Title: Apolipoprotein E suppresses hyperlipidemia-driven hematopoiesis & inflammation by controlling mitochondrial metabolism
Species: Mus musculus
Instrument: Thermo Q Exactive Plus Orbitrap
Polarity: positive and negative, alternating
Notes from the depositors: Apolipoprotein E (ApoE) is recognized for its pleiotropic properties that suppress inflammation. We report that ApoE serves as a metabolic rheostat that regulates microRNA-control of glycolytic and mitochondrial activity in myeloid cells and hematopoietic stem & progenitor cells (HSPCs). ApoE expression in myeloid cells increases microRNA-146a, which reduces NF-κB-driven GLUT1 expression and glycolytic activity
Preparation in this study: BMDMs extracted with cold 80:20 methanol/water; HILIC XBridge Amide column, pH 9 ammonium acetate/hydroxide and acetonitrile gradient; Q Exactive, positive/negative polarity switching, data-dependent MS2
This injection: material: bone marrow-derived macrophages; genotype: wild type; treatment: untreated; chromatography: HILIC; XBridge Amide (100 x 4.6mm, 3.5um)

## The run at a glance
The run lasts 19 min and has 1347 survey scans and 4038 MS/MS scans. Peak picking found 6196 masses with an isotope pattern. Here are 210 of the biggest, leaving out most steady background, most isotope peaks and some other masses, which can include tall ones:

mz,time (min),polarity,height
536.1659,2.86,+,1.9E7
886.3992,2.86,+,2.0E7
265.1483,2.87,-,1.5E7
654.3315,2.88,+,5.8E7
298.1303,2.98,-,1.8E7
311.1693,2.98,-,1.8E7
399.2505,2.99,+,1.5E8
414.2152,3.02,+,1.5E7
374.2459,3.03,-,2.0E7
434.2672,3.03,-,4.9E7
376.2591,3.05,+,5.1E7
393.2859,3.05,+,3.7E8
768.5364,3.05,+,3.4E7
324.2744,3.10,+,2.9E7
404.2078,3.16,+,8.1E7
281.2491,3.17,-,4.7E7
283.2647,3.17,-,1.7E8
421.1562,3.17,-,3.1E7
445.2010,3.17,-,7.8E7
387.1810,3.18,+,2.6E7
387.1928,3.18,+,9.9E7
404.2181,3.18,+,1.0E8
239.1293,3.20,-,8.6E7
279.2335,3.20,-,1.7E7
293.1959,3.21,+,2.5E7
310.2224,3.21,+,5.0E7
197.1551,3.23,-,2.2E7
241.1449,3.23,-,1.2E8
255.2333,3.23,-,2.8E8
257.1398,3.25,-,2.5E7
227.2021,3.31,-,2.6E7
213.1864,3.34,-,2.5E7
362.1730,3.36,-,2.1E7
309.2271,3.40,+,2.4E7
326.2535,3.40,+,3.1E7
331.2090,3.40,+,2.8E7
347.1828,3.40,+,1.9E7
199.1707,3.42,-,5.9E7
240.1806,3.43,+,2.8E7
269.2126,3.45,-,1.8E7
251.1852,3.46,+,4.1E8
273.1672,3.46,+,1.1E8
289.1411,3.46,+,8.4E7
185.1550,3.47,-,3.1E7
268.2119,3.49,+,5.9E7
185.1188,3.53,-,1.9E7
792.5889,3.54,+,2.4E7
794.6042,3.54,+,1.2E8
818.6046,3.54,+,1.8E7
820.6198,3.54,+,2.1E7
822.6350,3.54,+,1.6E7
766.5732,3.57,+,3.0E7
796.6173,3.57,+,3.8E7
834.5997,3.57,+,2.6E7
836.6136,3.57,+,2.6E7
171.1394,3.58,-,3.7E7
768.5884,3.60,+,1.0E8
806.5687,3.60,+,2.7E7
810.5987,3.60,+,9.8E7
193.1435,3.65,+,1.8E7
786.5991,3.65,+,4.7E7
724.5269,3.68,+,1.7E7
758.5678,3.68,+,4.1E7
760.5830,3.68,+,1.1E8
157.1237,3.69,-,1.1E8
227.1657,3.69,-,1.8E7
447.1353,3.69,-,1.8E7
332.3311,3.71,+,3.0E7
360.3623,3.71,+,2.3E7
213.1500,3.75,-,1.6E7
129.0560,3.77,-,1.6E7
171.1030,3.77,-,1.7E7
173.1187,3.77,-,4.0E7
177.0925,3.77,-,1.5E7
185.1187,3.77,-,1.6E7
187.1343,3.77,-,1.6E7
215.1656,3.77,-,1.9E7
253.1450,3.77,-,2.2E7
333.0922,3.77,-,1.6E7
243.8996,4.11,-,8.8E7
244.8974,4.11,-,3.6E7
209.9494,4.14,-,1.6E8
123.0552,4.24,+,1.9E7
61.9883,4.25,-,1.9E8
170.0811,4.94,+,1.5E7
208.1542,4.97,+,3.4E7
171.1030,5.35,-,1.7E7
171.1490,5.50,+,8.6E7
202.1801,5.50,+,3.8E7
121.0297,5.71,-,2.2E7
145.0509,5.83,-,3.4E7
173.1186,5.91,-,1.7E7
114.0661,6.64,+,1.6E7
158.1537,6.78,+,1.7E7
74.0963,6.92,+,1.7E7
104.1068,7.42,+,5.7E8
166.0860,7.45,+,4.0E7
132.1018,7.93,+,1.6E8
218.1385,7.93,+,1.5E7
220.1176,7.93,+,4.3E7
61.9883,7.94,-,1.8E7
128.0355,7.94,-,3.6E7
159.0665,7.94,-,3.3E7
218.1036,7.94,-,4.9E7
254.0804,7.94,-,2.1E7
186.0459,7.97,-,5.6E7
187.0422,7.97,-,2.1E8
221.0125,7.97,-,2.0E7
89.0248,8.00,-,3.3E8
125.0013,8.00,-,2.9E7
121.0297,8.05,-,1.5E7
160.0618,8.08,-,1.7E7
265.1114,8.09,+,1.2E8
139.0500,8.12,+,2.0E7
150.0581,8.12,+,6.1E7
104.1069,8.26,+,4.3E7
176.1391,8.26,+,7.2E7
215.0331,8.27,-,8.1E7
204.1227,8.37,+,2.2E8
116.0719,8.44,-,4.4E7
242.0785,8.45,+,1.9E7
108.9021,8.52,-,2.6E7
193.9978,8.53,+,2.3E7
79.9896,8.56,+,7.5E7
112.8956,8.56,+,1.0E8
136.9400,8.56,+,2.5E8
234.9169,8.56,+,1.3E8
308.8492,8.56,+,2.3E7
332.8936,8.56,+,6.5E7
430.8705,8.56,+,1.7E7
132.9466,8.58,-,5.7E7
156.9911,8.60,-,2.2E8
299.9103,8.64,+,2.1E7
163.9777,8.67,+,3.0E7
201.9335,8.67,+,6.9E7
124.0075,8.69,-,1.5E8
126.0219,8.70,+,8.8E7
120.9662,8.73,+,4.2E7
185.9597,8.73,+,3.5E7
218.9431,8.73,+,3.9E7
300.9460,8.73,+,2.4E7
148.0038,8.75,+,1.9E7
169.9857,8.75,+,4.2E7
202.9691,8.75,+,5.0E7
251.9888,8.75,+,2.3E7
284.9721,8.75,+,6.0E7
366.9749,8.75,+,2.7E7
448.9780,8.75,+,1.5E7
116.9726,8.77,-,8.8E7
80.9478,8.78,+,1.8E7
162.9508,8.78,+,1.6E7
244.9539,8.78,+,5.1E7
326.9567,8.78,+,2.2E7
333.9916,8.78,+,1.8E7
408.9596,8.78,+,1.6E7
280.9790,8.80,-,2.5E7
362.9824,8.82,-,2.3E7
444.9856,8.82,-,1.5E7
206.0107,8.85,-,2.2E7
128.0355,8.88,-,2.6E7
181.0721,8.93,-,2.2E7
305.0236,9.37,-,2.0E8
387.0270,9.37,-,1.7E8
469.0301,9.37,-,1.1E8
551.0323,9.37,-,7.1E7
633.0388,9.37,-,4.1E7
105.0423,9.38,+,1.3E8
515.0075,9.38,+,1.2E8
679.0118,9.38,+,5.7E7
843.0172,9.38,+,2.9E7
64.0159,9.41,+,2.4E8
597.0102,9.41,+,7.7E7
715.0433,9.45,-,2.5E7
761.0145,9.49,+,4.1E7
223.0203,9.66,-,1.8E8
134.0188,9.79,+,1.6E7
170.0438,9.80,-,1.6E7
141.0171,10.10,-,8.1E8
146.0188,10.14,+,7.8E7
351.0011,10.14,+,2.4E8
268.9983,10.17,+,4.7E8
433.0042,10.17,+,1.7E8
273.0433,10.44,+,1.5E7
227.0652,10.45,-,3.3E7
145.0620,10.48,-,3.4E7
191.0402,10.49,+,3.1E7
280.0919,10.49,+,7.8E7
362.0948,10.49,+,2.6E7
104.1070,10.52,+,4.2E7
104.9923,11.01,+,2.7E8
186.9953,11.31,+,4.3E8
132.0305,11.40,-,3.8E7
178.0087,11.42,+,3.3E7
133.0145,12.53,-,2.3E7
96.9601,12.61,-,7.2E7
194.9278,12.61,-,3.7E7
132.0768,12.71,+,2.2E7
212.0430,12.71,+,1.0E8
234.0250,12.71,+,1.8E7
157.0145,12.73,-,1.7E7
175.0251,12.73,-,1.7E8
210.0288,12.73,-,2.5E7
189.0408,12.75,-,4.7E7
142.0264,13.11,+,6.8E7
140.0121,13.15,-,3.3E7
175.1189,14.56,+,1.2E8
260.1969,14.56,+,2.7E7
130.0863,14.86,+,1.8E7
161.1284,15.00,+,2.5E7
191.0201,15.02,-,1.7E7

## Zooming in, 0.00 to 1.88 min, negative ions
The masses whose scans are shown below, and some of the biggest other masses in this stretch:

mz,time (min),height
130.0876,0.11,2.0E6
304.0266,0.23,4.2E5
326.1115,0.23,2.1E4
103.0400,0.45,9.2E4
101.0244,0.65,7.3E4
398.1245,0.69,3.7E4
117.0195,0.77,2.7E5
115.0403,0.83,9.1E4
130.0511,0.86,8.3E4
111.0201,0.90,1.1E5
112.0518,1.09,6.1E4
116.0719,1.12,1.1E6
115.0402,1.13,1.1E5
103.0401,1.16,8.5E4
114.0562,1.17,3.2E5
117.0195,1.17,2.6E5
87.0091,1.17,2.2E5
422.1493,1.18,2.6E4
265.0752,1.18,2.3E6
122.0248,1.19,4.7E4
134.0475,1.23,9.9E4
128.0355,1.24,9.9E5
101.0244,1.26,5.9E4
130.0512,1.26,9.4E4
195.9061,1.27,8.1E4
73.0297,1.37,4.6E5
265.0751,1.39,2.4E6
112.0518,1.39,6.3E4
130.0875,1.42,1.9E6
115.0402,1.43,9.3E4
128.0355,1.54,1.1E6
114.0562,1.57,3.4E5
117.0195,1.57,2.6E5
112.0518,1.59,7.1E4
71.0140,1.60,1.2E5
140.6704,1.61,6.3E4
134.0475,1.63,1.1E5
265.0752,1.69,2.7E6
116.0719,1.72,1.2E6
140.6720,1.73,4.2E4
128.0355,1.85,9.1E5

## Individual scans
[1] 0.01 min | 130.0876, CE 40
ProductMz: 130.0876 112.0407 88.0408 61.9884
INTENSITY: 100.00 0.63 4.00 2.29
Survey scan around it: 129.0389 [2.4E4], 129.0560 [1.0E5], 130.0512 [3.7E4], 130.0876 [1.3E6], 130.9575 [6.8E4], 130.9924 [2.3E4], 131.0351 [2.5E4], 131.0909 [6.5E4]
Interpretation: Composition C6H12NO2-; not identified further. Confidence 1.00.
Peak assignments:
- 88.0408 C3H6NO2- loss of C3H6
- 130.0876 precursor

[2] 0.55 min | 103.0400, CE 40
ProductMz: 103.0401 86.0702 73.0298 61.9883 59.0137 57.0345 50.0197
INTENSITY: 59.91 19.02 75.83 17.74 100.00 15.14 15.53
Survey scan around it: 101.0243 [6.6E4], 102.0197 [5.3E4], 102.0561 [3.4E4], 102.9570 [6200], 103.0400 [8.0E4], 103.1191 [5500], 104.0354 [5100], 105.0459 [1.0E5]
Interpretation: Composition C4H7O3-; not identified further. Confidence 1.00.
Peak assignments:
- 57.0345 C3H5O- loss of CH2O2
- 59.0137 C2H3O2- loss of C2H4O
- 73.0298 C3H5O2- loss of CH2O
- 103.0401 precursor

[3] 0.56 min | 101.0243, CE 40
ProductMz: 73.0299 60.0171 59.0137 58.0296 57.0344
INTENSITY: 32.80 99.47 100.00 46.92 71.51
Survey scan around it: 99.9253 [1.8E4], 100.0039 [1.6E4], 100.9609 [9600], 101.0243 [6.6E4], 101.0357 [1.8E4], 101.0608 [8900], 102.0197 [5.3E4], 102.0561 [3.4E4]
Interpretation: Composition C4H5O3-; not identified further. Confidence 1.00.
Peak assignments:
- 57.0344 C3H5O- loss of CO2
- 59.0137 C2H3O2- loss of C2H2O
- 73.0299 C3H5O2- loss of CO

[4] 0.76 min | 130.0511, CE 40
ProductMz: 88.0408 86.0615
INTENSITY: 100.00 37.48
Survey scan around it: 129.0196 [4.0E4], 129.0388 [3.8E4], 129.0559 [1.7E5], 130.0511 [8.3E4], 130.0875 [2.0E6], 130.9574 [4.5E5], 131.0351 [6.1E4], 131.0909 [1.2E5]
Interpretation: Composition C5H8NO3-; not identified further. Confidence 1.00.
Peak assignments:
- 86.0615 C4H8NO- loss of CO2
- 88.0408 C3H6NO2- loss of C2H2O

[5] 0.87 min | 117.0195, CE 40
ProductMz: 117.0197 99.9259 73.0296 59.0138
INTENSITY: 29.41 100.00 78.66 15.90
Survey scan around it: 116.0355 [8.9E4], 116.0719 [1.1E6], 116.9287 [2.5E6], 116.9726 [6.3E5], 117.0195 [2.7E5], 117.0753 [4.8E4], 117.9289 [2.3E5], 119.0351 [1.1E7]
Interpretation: Composition C4H5O4-; not identified further. The spectrum may be mixed.

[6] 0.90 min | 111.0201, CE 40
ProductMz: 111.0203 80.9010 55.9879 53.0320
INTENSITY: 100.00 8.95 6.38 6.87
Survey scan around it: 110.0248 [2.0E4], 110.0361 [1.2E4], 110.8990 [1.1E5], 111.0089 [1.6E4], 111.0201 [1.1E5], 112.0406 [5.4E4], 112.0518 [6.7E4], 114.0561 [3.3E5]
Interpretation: Composition C4H3N2O2-; not identified further. The spectrum may be mixed.

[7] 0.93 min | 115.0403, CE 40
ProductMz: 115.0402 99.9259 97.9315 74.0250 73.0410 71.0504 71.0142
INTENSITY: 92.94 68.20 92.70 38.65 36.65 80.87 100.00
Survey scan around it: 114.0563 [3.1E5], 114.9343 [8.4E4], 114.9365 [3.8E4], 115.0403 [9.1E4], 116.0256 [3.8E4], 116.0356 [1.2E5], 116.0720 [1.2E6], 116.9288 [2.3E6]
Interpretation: C5H7O3-; most likely C5H8O3 as [M-H]-. No structure assigned. The spectrum may be mixed.

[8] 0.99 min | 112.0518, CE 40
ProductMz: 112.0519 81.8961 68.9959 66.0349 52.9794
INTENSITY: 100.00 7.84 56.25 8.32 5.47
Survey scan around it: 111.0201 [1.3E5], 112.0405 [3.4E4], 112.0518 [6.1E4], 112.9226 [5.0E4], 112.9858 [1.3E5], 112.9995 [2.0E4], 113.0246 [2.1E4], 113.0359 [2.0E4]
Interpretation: C4H6N3O-; most likely C4H7N3O as [M-H]-. No structure assigned.

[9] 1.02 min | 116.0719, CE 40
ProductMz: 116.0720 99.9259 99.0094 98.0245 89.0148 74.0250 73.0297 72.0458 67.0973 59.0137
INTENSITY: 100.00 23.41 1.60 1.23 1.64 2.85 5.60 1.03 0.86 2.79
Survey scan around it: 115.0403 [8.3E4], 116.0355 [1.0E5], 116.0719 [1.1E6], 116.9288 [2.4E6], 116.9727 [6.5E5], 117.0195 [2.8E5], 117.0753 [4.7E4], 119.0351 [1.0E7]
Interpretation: Composition C5H10NO2-; not identified further.

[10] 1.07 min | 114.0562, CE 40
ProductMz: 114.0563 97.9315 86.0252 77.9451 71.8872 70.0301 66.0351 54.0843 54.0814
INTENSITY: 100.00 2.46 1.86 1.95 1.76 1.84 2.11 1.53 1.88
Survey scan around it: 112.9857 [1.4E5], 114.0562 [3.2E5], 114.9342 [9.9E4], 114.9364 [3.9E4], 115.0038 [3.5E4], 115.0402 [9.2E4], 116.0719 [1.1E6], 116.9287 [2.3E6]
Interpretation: Ion formula probably C5H8NO2-.

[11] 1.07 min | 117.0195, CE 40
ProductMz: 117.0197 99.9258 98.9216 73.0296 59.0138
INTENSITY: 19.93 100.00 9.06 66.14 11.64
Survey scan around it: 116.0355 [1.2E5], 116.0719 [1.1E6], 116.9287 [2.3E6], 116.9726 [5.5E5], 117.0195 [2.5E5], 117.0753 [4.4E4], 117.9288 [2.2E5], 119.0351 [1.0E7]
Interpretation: Composition C4H5O4-; not identified further. The spectrum may be mixed.

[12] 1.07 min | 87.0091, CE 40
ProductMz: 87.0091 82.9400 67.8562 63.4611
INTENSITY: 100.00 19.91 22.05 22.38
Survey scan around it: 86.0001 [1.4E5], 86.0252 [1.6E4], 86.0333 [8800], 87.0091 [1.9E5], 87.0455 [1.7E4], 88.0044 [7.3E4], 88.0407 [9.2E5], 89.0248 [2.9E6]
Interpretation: Ion formula probably C3H3O3-. This ion alone may not settle the call.

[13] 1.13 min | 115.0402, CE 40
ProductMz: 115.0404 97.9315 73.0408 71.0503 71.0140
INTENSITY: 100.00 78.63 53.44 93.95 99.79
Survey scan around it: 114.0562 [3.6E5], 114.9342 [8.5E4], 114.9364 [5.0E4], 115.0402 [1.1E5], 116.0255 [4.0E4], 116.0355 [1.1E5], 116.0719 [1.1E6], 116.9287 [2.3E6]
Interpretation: C5H7O3-; most likely C5H8O3 as [M-H]-. No structure assigned. Confidence 0.96.
Peak assignments:
- 71.0140 C3H3O2- loss of C2H4O
- 71.0503 C4H7O- loss of CO2
- 115.0404 precursor
Ranked candidates for C5H8O3 [M-H]-:
- Levulinic acid, CC(=O)CCC(=O)O 32%
- 2-Oxopentanoic acid, CCCC(=O)C(=O)O 3%
- something else 65%

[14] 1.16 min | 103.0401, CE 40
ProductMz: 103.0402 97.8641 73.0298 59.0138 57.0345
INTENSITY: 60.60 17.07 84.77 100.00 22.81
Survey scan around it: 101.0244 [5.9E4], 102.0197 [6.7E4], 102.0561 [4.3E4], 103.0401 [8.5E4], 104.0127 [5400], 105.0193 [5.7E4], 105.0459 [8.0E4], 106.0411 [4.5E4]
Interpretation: Composition C4H7O3-; not identified further. Confidence 1.00.
Peak assignments:
- 57.0345 C3H5O- loss of CH2O2
- 59.0138 C2H3O2- loss of C2H4O
- 73.0298 C3H5O2- loss of CH2O
- 103.0402 precursor

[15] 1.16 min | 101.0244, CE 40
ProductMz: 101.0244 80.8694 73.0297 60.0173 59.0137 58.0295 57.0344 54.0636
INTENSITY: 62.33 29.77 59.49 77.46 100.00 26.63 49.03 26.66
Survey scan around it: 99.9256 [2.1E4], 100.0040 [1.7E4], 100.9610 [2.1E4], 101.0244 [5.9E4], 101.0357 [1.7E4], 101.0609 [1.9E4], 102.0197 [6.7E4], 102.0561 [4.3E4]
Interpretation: Composition C4H5O3-; not identified further. Confidence 1.00.
Peak assignments:
- 57.0344 C3H5O- loss of CO2
- 59.0137 C2H3O2- loss of C2H2O
- 73.0297 C3H5O2- loss of CO
- 101.0244 precursor

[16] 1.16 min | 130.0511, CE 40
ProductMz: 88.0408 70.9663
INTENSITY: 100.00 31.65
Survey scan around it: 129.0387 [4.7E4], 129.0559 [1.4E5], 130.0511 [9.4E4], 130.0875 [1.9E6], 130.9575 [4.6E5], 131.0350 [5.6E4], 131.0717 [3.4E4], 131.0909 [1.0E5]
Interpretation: Composition C5H8NO3-; not identified further. A better scan would help confirm this. Confidence 0.98. The spectrum may be mixed.
Peak assignments:
- 88.0408 C3H6NO2- loss of C2H2O

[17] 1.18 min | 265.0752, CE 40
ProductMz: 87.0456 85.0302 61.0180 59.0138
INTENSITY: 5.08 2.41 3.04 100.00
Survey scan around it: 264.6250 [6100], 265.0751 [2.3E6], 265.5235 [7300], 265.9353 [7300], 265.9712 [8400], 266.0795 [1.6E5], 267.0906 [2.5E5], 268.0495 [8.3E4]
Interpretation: Formula candidates: C10H17O6S- 0.82. If right, neutral C10H18O6S, [M-H]-. Under C10H17O6S-: fragment formulas: 87.0456 C4H7O2-, 59.0138 C2H3O2-.

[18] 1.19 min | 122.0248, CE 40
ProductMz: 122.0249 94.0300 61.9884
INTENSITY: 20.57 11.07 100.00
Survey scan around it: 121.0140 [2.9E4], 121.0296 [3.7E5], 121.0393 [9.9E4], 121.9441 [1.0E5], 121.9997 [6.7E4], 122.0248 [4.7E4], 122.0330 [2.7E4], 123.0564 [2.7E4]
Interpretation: Ion formula probably C6H4NO2-. Much of the strong signal is not assigned to this ion. The spectrum may be mixed.

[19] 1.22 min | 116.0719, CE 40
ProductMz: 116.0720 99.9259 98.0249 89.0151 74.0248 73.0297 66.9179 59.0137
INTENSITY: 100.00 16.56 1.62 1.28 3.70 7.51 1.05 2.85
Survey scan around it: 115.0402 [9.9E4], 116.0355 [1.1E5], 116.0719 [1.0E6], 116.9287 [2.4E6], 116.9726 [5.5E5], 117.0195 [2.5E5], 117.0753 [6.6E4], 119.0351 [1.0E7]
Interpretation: Composition C5H10NO2-; not identified further.

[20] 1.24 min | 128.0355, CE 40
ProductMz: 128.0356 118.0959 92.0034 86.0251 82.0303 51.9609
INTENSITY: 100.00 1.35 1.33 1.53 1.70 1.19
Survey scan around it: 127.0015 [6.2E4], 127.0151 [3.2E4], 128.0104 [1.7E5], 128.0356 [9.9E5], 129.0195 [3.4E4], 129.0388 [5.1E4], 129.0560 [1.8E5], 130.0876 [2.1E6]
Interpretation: Composition C5H6NO3-; not identified further.

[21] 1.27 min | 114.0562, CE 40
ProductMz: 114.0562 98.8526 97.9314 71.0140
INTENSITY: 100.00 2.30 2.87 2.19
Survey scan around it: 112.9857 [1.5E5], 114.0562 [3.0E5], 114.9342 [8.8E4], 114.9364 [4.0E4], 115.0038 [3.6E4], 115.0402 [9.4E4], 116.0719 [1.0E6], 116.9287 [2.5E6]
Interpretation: Ion formula probably C5H8NO2-.

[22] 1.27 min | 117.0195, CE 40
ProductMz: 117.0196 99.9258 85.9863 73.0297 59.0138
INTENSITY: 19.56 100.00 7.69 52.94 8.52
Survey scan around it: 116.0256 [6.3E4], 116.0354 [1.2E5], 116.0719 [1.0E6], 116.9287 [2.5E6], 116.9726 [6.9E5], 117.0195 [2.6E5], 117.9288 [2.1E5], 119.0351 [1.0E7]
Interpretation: Composition C4H5O4-; not identified further. The spectrum may be mixed.

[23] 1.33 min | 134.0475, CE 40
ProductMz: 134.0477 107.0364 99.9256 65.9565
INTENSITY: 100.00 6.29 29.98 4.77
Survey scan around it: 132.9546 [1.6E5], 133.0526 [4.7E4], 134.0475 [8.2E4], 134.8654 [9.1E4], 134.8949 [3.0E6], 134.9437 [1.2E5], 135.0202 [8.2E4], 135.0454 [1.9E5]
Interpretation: Composition C5H4N5-; not identified further.

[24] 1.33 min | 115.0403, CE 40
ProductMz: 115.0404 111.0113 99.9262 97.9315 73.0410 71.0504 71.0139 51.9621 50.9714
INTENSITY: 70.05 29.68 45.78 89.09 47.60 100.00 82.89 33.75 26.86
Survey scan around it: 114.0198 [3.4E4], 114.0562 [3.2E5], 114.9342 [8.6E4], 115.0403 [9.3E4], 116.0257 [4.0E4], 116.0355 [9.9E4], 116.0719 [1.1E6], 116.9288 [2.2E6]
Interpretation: C5H7O3-; most likely C5H8O3 as [M-H]-. No structure assigned. The spectrum may be mixed.

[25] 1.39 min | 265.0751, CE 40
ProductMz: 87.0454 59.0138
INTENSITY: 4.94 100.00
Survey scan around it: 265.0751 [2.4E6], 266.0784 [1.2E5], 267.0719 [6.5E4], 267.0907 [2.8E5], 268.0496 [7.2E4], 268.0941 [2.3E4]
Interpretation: Formula candidates: C10H17O6S- 0.84. If right, neutral C10H18O6S, [M-H]-. Under C10H17O6S-: assigned product ions: 87.0454 C4H7O2-, 59.0138 C2H3O2-.

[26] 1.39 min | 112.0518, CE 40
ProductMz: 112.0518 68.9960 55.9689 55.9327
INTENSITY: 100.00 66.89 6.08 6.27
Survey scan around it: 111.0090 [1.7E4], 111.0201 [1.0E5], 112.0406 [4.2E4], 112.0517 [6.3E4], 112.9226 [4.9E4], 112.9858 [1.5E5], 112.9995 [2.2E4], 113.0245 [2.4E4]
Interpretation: Composition C4H6N3O-; not identified further.

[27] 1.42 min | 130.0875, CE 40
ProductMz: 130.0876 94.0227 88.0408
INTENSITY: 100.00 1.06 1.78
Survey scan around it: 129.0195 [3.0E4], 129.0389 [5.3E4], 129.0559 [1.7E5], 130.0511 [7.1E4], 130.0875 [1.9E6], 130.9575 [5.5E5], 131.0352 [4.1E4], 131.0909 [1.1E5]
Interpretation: C6H12NO2-; most likely C6H13NO2 as [M-H]-. No structure assigned. A better scan would help confirm this. Confidence 0.82.
Peak assignments:
- 88.0408 C3H6NO2- loss of C3H6
- 130.0876 precursor

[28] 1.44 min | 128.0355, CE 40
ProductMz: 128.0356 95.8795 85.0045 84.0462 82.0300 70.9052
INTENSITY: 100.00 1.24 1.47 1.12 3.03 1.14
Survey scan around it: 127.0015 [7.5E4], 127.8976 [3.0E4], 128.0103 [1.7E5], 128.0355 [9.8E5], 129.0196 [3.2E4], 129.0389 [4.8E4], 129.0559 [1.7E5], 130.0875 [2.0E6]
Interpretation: Composition C5H6NO3-; not identified further. Confidence 1.00.
Peak assignments:
- 82.0300 C4H4NO- loss of CH2O2
- 84.0462 C4H6NO- loss of CO2
- 128.0356 precursor

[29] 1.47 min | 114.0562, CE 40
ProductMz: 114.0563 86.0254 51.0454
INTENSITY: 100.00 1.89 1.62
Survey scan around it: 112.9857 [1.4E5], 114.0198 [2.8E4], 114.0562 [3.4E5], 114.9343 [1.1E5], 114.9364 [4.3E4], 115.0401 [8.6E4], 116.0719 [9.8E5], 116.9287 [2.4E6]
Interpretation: Ion formula probably C5H8NO2-. A better scan would help confirm this. Confidence 0.88.
Peak assignments:
- 86.0254 C3H4NO2- loss of C2H4
- 114.0563 precursor
Ranked candidates for C5H9NO2 [M-H]-:
- 2-aminocyclobutane-1-carboxylic acid, NC1CCC1C(=O)O 5%
- 4-methylazetidine-2-carboxylic acid, CC1CC(C(=O)O)N1 3%
- N-Allylglycine, C=CCNCC(=O)O 3%
- something else 89%

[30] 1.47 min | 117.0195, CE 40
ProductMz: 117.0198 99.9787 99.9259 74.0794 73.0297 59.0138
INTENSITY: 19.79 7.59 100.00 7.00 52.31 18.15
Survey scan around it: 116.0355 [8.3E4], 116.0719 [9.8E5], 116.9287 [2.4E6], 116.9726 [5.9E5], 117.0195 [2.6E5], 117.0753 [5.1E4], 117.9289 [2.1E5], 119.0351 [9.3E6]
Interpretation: Composition C4H5O4-; not identified further. The spectrum may be mixed.

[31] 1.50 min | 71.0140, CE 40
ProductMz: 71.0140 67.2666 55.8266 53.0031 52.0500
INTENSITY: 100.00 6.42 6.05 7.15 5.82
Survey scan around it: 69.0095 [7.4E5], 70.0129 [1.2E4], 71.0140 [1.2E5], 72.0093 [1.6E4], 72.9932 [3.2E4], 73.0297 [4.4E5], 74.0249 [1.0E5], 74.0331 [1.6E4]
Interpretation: Composition C3H3O2-; not identified further. This ion alone may not settle the call.

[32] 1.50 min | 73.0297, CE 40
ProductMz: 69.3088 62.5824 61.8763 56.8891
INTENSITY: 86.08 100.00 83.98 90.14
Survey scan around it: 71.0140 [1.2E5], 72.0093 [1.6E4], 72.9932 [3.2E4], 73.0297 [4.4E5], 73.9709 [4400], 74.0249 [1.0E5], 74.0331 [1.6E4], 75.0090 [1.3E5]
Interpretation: Composition C3H5O2-; not identified further. A better scan would help confirm this. Much of the strong signal is not assigned to this ion.

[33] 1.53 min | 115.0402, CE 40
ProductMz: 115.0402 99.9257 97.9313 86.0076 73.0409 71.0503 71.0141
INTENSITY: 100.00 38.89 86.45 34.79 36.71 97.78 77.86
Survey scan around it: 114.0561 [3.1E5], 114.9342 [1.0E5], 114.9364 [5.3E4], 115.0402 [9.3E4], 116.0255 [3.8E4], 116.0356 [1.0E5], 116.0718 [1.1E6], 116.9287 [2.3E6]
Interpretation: C5H7O3-; most likely C5H8O3 as [M-H]-. No structure assigned. The spectrum may be mixed.

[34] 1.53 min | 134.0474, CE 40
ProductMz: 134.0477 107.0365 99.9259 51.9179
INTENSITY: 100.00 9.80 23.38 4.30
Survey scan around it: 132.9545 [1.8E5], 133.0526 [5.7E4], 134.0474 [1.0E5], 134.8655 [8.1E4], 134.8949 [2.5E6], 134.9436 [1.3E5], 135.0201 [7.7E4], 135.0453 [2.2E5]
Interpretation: Composition C5H4N5-; not identified further.

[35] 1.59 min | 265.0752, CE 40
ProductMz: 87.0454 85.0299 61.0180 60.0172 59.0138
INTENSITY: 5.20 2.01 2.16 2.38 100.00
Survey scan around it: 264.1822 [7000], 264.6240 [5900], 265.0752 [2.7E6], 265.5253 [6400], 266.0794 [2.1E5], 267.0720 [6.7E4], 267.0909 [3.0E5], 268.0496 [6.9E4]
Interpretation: Formula candidates: C10H17O6S- 0.82; C12H14N2O3P- 0.10. If right, neutral C10H18O6S, [M-H]-. Under C10H17O6S-: assigned product ions: 87.0454 C4H7O2-, 59.0138 C2H3O2-.

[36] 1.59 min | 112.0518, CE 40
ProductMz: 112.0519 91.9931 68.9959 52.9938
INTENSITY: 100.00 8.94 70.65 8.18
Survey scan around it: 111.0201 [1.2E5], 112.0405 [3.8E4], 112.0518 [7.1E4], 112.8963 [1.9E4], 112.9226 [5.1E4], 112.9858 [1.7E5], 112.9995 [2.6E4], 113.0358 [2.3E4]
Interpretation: Composition C4H6N3O-; not identified further.

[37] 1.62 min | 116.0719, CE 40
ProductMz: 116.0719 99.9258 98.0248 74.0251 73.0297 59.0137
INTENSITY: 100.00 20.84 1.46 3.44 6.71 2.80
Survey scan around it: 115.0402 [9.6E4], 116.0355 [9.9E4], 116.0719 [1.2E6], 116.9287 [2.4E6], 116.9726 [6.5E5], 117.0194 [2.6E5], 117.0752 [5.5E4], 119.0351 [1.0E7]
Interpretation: Composition C5H10NO2-; not identified further.

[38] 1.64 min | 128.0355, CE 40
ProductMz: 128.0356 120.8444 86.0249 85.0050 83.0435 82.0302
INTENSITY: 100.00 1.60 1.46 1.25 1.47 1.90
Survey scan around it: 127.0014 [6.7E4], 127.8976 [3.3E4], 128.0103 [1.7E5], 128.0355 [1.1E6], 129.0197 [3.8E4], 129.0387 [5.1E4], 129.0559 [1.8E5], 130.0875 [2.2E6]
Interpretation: Composition C5H6NO3-; not identified further.

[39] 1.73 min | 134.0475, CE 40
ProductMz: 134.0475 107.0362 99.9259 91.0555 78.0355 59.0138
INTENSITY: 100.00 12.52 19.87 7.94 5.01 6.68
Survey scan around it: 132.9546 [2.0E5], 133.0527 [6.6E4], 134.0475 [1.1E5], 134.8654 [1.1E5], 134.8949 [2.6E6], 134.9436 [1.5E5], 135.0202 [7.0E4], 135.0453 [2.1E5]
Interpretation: Composition C5H4N5-; not identified further.

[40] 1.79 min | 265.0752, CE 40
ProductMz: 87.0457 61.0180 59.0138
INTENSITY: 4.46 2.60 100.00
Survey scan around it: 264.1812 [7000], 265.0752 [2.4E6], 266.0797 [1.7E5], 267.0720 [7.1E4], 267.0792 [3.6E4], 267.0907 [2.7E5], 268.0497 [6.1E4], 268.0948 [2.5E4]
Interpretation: Formula candidates: C10H17O6S- 0.84. If right, neutral C10H18O6S, [M-H]-. Under C10H17O6S-: peaks explained: 87.0457 C4H7O2-, 59.0138 C2H3O2-.

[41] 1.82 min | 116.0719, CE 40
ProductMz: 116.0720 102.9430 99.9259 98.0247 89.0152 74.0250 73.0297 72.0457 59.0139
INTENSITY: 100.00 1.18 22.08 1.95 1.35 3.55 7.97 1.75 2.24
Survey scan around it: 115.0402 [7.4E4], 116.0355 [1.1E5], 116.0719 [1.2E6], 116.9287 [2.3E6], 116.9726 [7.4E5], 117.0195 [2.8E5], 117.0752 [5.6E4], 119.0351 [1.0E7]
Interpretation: Composition C5H10NO2-; not identified further.

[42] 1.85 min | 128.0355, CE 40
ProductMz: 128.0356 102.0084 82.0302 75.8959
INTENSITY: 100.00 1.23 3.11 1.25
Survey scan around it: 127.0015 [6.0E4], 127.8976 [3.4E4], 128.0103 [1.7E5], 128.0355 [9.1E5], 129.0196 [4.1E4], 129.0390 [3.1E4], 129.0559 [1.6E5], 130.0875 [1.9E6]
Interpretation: Composition C5H6NO3-; not identified further. Confidence 1.00.
Peak assignments:
- 82.0302 C4H4NO- loss of CH2O2
- 128.0356 precursor

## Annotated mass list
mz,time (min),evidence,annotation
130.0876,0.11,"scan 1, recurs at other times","C6H12NO2- (perhaps background, or a peak's tail)"
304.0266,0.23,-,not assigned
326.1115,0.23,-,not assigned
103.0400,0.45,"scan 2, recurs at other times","C4H7O3- (perhaps background, or a peak's tail)"
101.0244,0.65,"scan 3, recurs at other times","C4H5O3- (perhaps background, or a peak's tail)"
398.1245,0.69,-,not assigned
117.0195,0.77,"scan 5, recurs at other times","probably C4H5O4- (the spectrum may be mixed) (perhaps background, or a peak's tail)"
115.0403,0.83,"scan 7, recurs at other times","probably C5H8O3 [M-H]- (the spectrum may be mixed) (perhaps background, or a peak's tail)"
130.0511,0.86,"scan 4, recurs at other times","C5H8NO3- (perhaps background, or a peak's tail)"
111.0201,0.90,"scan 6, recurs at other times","probably C4H3N2O2- (the spectrum may be mixed) (perhaps background, or a peak's tail)"
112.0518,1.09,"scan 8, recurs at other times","probably C4H7N3O [M-H]- (perhaps background, or a peak's tail)"
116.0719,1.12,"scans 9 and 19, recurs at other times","probably C5H10NO2- (perhaps background, or a peak's tail)"
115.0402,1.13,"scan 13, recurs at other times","probably C5H8O3 [M-H]- (perhaps background, or a peak's tail)"
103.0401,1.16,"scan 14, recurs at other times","C4H7O3- (perhaps background, or a peak's tail)"
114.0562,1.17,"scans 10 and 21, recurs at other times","tentatively C5H8NO2- (perhaps background, or a peak's tail)"
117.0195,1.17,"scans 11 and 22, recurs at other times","probably C4H5O4- (the spectrum may be mixed) (perhaps background, or a peak's tail)"
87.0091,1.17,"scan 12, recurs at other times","tentatively C3H3O3- (perhaps background, or a peak's tail)"
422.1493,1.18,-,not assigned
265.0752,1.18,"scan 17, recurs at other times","not assigned (perhaps background, or a peak's tail)"
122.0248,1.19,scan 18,tentatively C6H4NO2- (the spectrum may be mixed)
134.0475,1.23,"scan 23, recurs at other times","probably C5H4N5- (perhaps background, or a peak's tail)"
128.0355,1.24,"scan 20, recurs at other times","probably C5H6NO3- (perhaps background, or a peak's tail)"
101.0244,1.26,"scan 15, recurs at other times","C4H5O3- (perhaps background, or a peak's tail)"
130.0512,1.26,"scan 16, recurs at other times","probably C5H8NO3- (the spectrum may be mixed) (perhaps background, or a peak's tail)"
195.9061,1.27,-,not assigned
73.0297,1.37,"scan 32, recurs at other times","probably C3H5O2- (the spectrum may be mixed) (perhaps background, or a peak's tail)"
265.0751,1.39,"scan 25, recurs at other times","not assigned (perhaps background, or a peak's tail)"
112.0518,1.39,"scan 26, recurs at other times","probably C4H6N3O- (perhaps background, or a peak's tail)"
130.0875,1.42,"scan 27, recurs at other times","probably C6H13NO2 [M-H]- (perhaps background, or a peak's tail)"
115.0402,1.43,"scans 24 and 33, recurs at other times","probably C5H8O3 [M-H]- (the spectrum may be mixed) (perhaps background, or a peak's tail)"
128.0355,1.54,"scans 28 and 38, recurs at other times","C5H6NO3- (perhaps background, or a peak's tail)"
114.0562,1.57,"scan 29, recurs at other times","tentatively C5H8NO2- (perhaps background, or a peak's tail)"
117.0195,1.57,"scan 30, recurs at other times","probably C4H5O4- (the spectrum may be mixed) (perhaps background, or a peak's tail)"
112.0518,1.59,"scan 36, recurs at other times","probably C4H6N3O- (perhaps background, or a peak's tail)"
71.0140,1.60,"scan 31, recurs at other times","probably C3H3O2- (perhaps background, or a peak's tail)"
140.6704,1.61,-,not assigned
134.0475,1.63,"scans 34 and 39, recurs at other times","probably C5H4N5- (perhaps background, or a peak's tail)"
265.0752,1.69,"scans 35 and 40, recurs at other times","not assigned (perhaps background, or a peak's tail)"
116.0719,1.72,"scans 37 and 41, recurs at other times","probably C5H10NO2- (perhaps background, or a peak's tail)"
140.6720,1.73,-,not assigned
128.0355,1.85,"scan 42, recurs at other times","C5H6NO3- (perhaps background, or a peak's tail)"